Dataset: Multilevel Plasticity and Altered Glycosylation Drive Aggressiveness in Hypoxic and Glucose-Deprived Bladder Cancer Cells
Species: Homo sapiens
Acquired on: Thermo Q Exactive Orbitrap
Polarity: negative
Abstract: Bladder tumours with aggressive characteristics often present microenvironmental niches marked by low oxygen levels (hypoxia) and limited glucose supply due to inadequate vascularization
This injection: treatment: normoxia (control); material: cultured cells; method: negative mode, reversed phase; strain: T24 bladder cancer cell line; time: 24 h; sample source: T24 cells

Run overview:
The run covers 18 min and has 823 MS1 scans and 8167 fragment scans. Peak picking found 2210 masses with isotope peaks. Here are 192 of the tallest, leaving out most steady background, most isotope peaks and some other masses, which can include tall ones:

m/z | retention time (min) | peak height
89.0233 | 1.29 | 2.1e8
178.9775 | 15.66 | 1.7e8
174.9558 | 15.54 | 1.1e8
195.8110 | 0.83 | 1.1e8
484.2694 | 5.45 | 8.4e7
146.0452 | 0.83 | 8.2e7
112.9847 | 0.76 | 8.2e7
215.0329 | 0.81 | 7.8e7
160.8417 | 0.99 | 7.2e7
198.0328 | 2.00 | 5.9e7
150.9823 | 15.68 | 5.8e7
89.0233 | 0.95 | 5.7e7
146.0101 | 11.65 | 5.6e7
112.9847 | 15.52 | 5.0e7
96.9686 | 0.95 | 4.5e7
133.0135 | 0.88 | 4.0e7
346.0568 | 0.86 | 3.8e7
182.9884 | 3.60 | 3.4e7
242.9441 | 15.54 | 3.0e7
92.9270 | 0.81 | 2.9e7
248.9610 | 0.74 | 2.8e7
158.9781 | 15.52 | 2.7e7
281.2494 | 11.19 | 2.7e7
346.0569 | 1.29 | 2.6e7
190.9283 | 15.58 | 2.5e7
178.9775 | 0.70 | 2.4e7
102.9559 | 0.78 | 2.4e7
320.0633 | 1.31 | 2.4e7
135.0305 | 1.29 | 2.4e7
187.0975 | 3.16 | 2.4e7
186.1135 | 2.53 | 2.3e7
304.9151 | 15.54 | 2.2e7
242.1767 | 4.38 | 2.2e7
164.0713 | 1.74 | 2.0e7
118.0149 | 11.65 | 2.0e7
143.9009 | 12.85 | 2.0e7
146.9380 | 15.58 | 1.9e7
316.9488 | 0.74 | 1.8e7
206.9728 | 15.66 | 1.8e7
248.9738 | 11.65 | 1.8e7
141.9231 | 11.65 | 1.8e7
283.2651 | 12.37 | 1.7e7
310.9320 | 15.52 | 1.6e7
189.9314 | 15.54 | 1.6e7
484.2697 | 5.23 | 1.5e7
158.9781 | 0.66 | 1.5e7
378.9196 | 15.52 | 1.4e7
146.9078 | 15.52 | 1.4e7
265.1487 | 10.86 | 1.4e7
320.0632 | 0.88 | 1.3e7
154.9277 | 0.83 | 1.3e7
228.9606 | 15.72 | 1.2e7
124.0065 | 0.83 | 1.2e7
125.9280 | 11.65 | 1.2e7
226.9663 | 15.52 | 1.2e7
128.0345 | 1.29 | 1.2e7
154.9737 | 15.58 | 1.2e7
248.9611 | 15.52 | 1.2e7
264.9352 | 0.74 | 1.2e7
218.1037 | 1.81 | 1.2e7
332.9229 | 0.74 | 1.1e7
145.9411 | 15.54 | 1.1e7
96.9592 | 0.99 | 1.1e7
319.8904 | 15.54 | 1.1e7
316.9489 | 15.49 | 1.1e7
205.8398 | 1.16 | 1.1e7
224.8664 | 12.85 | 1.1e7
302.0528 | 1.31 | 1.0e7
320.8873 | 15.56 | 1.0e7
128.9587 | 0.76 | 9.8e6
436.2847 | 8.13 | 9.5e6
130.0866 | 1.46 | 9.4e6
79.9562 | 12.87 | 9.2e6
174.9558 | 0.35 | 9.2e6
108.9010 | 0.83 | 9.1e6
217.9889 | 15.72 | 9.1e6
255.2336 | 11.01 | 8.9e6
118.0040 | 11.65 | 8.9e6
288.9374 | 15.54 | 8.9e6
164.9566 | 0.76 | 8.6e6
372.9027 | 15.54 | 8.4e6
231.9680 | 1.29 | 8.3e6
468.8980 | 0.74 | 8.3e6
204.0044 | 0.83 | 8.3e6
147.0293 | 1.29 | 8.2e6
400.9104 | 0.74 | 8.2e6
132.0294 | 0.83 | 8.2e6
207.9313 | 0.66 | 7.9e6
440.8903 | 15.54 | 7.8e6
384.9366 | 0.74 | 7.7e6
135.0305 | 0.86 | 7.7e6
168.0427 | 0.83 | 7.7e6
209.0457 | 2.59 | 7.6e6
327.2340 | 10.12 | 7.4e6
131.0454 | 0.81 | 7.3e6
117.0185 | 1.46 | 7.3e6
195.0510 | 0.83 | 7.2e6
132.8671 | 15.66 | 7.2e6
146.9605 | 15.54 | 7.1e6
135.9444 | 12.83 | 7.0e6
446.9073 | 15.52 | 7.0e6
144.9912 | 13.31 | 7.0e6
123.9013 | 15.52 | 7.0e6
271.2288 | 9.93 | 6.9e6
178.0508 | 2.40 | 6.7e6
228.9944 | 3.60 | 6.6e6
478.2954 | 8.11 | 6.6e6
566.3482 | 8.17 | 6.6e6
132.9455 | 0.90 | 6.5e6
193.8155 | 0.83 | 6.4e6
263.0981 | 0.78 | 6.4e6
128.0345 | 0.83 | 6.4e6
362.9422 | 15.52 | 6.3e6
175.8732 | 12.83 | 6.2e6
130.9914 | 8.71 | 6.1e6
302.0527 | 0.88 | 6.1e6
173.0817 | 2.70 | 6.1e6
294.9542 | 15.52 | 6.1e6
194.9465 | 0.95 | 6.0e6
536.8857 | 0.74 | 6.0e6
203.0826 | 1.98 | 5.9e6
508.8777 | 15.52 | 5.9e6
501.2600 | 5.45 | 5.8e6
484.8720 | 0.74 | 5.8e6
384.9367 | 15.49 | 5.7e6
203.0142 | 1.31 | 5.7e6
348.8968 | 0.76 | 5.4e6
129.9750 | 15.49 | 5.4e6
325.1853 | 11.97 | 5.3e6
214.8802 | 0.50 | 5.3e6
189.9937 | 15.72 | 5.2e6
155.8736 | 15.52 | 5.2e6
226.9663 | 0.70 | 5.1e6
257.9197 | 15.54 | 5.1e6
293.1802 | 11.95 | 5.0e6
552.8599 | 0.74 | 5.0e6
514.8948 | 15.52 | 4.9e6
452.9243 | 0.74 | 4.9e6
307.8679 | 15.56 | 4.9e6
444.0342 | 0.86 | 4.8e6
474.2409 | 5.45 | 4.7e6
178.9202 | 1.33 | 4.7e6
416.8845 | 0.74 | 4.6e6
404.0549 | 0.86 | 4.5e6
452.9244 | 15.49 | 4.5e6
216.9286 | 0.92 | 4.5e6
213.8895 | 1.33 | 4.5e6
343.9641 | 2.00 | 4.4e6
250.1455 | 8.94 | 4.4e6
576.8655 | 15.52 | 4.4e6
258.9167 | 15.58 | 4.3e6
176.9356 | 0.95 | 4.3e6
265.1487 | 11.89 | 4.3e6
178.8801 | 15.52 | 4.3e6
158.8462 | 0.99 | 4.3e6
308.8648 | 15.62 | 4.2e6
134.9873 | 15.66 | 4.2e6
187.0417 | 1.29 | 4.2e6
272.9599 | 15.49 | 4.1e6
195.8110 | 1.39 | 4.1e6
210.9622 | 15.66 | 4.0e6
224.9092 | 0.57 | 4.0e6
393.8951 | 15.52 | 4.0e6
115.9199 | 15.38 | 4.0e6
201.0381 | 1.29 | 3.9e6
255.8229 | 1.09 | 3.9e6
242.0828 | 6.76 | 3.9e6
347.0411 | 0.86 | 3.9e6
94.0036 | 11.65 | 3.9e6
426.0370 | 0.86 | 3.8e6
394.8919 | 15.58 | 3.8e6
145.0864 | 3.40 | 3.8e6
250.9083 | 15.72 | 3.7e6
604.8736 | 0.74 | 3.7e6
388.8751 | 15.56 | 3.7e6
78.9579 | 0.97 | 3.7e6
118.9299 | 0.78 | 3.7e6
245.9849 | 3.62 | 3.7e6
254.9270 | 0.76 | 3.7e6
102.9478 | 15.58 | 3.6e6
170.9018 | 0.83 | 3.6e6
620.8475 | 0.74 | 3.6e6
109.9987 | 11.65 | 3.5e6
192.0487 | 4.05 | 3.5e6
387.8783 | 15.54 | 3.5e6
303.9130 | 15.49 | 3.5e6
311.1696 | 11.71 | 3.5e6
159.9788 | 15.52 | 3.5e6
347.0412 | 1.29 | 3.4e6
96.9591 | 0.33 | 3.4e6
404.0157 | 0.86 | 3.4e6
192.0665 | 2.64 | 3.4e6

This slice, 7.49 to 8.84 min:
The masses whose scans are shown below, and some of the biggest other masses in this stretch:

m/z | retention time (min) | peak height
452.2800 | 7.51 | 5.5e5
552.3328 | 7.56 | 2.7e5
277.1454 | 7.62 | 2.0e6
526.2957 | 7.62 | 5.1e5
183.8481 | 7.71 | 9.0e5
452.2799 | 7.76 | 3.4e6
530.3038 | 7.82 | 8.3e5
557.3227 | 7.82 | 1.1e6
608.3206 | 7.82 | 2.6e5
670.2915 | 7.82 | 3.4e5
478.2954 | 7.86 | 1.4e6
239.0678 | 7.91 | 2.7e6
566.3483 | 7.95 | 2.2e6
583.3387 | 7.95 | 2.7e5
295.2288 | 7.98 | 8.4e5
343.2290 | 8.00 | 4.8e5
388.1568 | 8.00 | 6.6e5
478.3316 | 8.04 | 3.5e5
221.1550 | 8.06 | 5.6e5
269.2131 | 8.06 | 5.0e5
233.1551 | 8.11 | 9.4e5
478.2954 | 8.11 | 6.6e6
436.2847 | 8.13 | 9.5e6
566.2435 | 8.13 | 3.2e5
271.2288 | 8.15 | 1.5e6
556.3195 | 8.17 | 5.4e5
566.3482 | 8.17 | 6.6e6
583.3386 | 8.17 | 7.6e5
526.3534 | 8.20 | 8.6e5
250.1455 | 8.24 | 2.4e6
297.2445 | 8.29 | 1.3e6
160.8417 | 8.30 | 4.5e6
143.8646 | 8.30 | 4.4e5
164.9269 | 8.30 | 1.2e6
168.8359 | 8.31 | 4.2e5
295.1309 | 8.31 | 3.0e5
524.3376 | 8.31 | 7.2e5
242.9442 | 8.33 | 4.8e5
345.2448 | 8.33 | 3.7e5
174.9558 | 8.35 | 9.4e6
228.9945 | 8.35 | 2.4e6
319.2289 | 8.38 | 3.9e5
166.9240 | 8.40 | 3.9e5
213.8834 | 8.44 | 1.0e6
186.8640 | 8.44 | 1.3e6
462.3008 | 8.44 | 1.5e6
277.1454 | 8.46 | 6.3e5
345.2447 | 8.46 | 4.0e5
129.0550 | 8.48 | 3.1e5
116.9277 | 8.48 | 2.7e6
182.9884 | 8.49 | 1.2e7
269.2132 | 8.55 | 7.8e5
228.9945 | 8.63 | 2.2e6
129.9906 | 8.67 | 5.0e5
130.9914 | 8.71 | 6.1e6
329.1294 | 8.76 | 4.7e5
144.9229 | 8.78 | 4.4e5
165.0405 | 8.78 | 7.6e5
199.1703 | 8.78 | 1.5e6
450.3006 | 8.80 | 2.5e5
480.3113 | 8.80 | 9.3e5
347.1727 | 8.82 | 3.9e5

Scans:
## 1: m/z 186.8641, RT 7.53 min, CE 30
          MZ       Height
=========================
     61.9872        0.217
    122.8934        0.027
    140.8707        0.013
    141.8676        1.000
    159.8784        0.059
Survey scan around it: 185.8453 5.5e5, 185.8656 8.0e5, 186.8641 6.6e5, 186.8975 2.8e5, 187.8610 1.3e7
Likely inorganic or metal-containing ion. (p = 0.80) The spectrum may be mixed.

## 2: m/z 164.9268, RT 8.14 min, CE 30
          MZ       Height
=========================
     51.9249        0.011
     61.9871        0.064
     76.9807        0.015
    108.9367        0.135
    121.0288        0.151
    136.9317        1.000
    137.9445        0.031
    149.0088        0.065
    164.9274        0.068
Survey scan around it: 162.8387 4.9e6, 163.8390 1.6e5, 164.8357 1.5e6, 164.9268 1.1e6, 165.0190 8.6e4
Likely inorganic or metal-containing ion. (p = 0.80) The spectrum may be mixed.

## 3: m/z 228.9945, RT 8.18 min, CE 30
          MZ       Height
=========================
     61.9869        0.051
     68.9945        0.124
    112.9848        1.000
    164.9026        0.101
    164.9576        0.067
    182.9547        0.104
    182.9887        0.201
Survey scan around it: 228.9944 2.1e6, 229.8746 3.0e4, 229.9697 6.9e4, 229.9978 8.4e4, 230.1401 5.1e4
Ion formula C4H3F6O4-; adduct and structure open. (p = 0.95).
Fragment ions:
  68.9945 CF3- (loss of C3H3F3O4)
  112.9848 C2F3O2- (loss of C2H3F3O2)
  182.9887 C3HF6O2- (loss of CH2O2)

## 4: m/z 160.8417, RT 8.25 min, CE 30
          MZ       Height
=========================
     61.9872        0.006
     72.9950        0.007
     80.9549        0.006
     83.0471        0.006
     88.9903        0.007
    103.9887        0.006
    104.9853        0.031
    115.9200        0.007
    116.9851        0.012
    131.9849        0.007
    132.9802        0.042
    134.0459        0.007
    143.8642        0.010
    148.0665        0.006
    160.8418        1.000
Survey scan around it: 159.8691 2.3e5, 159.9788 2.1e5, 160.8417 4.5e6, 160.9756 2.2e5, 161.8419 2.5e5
Likely inorganic or metal-containing ion. (p = 0.80)

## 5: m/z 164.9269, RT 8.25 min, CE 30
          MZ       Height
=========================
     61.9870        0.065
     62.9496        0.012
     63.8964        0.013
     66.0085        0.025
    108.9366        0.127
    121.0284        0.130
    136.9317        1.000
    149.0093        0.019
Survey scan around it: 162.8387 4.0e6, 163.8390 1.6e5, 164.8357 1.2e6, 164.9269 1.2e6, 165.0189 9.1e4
Likely inorganic or metal-containing ion. (p = 0.80) The spectrum may be mixed.

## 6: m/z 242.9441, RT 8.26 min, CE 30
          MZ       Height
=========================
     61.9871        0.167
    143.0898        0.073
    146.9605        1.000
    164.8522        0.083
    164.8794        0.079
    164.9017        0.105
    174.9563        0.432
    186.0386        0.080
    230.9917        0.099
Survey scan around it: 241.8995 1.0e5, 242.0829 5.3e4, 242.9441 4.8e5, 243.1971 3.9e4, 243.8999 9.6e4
Likely inorganic or metal-containing ion. (p = 0.80)

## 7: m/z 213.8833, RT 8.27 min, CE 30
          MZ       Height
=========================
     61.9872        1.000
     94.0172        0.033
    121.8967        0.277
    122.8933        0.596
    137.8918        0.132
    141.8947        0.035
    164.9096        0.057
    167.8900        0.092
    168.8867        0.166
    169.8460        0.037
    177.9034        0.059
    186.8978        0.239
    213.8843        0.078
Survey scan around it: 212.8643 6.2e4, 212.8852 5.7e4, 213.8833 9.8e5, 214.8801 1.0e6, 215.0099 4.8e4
Likely inorganic or metal-containing ion. (p = 0.80)

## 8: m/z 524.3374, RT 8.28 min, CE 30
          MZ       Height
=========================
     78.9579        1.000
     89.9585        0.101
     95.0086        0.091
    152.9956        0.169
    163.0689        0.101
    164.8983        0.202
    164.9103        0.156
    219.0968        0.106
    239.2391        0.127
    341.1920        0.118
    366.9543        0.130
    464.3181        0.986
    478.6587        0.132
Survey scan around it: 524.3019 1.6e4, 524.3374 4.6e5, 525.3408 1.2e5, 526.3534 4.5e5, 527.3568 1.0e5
Ion formula C25H51NO8P-; adduct and structure open. This scan alone may not settle the call.

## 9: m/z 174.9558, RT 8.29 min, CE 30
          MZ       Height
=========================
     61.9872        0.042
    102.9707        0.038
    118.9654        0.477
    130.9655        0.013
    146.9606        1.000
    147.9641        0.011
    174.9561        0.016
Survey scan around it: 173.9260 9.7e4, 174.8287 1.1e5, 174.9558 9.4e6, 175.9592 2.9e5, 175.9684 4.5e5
Likely inorganic or metal-containing ion. (p = 0.80)

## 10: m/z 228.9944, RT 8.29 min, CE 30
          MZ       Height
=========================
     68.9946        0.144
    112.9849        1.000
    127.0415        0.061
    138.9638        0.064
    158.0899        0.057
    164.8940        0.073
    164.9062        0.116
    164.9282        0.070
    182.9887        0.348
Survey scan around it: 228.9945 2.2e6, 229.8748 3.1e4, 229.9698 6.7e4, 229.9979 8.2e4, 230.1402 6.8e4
Ion formula C4H3F6O4-; adduct and structure open. (p = 0.99). Class: Organooxygen compounds.
Fragment ions:
  68.9946 CF3- (loss of C3H3F3O4)
  112.9849 C2F3O2- (loss of C2H3F3O2)
  182.9887 C3HF6O2- (loss of CH2O2)

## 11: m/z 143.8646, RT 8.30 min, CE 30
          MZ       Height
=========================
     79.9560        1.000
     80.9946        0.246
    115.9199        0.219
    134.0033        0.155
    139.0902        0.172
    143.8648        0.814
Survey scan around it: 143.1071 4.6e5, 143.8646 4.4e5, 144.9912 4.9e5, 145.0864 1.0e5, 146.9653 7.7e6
Likely inorganic or metal-containing ion. This scan alone may not settle the call. (p = 0.77) The spectrum may be mixed.

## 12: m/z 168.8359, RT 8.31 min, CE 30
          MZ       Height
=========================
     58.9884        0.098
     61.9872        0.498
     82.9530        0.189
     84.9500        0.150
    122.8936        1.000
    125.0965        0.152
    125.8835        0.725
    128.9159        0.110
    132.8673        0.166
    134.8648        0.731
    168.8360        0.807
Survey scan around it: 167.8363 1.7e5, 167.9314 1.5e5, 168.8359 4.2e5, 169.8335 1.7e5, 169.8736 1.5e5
Likely inorganic or metal-containing ion. (p = 0.80)

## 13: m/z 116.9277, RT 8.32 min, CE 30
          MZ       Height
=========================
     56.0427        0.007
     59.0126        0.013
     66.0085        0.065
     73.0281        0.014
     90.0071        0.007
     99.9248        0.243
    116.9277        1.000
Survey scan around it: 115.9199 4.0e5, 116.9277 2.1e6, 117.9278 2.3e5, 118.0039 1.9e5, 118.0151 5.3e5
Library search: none. Formula: undetermined.

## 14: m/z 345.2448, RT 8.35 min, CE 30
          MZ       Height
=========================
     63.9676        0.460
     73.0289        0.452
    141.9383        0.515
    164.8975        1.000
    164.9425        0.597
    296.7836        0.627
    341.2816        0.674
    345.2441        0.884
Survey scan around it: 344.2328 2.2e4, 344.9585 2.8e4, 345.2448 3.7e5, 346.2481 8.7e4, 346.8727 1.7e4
Tentative composition C22H33O3-. This scan alone may not settle the call. Some main peaks are unassigned, so the spectrum may be mixed.

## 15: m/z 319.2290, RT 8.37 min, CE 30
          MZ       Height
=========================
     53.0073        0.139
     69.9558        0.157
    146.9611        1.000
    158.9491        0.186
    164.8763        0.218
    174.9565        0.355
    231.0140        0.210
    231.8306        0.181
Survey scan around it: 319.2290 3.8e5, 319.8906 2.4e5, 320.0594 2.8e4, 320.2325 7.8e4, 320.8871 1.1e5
Tentative composition C20H31O3-. Some main peaks are unassigned, so the spectrum may be mixed.

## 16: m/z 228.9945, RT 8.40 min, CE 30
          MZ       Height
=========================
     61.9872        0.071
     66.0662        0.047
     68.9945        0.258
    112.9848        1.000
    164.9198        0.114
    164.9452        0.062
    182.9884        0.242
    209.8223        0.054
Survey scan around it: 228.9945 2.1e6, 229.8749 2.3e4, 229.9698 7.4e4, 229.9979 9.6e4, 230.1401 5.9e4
Ion formula C4H3F6O4-; adduct and structure open. (p = 0.99). Class: Organooxygen compounds.
Fragment ions:
  68.9945 CF3- (loss of C3H3F3O4)
  112.9848 C2F3O2- (loss of C2H3F3O2)
  182.9884 C3HF6O2- (loss of CH2O2)

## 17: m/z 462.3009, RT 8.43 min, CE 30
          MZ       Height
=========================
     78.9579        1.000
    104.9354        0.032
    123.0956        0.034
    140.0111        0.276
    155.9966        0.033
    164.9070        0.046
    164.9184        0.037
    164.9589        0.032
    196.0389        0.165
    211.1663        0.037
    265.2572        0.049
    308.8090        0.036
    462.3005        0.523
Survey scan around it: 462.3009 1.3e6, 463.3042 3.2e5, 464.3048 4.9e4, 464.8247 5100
Ion C23H45NO6P-, likely [M-H]- of C23H46NO6P; structure open. (p = 0.97). Class: Glycerophospholipids.
Fragment ions:
  78.9579 O3P-
  140.0111 C2H7NO4P-
  462.3005 C23H45NO6P- precursor

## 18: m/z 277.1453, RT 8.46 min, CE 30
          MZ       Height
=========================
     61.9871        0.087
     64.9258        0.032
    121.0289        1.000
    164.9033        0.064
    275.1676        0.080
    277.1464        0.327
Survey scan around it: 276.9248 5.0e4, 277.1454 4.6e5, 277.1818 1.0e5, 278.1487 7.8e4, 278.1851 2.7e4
Ion formula C16H21O4-; adduct and structure open. (p = 0.96).
Fragment ions:
  121.0289 C7H5O2- (loss of C9H16O2)
  277.1464 C16H21O4- precursor

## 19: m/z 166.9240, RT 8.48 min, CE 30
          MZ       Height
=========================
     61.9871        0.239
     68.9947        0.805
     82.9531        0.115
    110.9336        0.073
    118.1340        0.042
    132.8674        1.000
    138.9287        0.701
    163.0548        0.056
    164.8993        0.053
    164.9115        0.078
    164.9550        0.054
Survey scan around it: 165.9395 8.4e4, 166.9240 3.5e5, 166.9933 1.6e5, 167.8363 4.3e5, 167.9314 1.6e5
Likely inorganic or metal-containing ion. (p = 0.80)

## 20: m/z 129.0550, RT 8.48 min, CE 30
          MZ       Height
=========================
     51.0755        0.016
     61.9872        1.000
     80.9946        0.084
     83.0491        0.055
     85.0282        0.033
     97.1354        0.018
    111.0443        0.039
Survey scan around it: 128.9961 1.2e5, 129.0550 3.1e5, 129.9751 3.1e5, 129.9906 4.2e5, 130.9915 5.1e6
Tentative composition C6H9O3-. Some main peaks are unassigned, so the spectrum may be mixed.

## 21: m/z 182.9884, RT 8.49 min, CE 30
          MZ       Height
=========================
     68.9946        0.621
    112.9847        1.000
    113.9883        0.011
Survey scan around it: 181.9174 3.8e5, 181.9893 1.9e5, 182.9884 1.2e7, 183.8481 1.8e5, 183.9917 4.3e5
Tentative composition C3HF6O2-. (p = 0.63).
Fragment ions:
  68.9946 CF3- (loss of C2HF3O2)
  112.9847 C2F3O2- (loss of CHF3)

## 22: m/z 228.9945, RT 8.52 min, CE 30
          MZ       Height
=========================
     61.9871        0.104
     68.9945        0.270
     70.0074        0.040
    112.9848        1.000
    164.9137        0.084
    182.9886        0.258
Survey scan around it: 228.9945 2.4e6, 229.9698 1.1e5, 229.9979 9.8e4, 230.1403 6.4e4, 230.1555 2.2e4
Ion formula C4H3F6O4-; adduct and structure open. (p = 0.99). Class: Organooxygen compounds.
Fragment ions:
  68.9945 CF3- (loss of C3H3F3O4)
  112.9848 C2F3O2- (loss of C2H3F3O2)
  182.9886 C3HF6O2- (loss of CH2O2)

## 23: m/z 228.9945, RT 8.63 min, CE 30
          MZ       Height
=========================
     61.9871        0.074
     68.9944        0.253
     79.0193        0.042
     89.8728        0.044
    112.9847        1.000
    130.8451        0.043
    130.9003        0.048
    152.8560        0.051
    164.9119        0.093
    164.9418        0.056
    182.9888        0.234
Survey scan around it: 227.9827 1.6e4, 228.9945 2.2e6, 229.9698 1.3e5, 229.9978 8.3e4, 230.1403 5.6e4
Ion formula C4H3F6O4-; adduct and structure open. (p = 0.99). Class: Organooxygen compounds.
Fragment ions:
  68.9944 CF3- (loss of C3H3F3O4)
  112.9847 C2F3O2- (loss of C2H3F3O2)
  182.9888 C3HF6O2- (loss of CH2O2)

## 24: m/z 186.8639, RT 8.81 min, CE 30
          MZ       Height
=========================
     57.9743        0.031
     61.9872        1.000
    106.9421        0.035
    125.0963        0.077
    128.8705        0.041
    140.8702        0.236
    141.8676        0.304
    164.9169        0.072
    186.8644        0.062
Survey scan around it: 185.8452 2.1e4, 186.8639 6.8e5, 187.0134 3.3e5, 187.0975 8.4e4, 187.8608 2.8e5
Likely inorganic or metal-containing ion. (p = 0.80)

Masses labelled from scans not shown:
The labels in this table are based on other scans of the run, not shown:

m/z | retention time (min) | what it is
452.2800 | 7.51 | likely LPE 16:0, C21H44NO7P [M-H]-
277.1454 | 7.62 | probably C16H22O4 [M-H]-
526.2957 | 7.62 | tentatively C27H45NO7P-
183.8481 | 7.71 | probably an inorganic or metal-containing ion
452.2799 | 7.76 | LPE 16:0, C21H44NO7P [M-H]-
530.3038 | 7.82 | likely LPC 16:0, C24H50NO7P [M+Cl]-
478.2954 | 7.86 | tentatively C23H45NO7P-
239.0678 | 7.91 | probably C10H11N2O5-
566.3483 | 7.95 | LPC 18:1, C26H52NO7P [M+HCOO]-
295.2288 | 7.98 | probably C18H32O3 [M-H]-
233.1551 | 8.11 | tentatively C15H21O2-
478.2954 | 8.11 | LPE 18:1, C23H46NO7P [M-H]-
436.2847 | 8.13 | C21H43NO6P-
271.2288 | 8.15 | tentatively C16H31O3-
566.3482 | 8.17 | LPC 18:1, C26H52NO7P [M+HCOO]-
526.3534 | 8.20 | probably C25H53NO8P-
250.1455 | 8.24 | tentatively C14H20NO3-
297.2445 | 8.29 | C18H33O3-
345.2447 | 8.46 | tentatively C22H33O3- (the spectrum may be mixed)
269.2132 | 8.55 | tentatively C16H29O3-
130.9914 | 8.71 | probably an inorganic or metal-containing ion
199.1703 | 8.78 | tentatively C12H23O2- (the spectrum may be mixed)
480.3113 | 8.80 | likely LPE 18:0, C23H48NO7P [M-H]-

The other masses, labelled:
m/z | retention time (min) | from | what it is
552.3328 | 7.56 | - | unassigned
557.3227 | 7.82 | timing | probably [M+NO3]- of the molecule that gives 530.3038 (likely LPC 16:0)
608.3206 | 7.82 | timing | probably [M+CF3COO]- of the molecule that gives 530.3038 (likely LPC 16:0)
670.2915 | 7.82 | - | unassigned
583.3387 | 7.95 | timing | probably [M+NO3]- of the molecule that gives 566.3483 (LPC 18:1)
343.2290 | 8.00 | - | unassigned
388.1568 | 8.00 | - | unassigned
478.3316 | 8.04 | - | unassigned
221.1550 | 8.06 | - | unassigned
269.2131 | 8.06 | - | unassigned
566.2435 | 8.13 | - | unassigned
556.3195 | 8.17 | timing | probably [M+Cl]- of the molecule that gives 566.3482 (LPC 18:1)
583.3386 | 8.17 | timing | probably [M+NO3]- of the molecule that gives 566.3482 (LPC 18:1)
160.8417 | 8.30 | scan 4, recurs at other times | probably an inorganic or metal-containing ion (perhaps background, or a peak's tail)
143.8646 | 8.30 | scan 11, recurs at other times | probably an inorganic or metal-containing ion (perhaps background, or a peak's tail)
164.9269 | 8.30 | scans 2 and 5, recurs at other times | probably an inorganic or metal-containing ion (perhaps background, or a peak's tail)
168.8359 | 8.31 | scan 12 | probably an inorganic or metal-containing ion
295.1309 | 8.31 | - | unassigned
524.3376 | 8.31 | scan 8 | probably C25H51NO8P-
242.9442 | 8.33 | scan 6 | probably an inorganic or metal-containing ion
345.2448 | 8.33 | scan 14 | tentatively C22H33O3- (the spectrum may be mixed)
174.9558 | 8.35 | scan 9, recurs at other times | probably an inorganic or metal-containing ion (perhaps background, or a peak's tail)
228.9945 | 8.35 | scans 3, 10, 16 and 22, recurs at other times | C4H3F6O4- (perhaps background, or a peak's tail)
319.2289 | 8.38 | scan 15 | tentatively C20H31O3- (the spectrum may be mixed)
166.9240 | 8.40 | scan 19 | probably an inorganic or metal-containing ion
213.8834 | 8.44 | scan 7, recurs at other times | probably an inorganic or metal-containing ion (perhaps background, or a peak's tail)
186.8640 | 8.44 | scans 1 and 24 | probably an inorganic or metal-containing ion
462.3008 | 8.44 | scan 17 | probably C23H46NO6P [M-H]-
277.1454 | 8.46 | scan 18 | C16H21O4-
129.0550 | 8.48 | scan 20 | tentatively C6H9O3- (the spectrum may be mixed)
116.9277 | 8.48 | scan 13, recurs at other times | unassigned (perhaps background, or a peak's tail)
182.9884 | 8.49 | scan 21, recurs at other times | tentatively C3HF6O2- (perhaps background, or a peak's tail)
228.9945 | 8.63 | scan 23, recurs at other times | C4H3F6O4- (perhaps background, or a peak's tail)
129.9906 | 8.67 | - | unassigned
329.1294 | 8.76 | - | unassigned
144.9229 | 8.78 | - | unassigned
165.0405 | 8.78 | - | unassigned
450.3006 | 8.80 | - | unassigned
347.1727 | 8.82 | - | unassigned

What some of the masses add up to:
- At 7.82 min, 3 masses probably come from one molecule, likely LPC 16:0 (C24H50NO7P): 530.3038 [M+Cl]-, 557.3227 [M+NO3]- and 608.3206 [M+CF3COO]-.
- At 7.95 min, 2 masses probably come from one molecule, LPC 18:1 (C26H52NO7P): 566.3483 [M+HCOO]- and 583.3387 [M+NO3]-.
- At 8.17 min, 3 masses probably come from one molecule, LPC 18:1 (C26H52NO7P): 566.3482 [M+HCOO]-, 556.3195 [M+Cl]- and 583.3386 [M+NO3]-.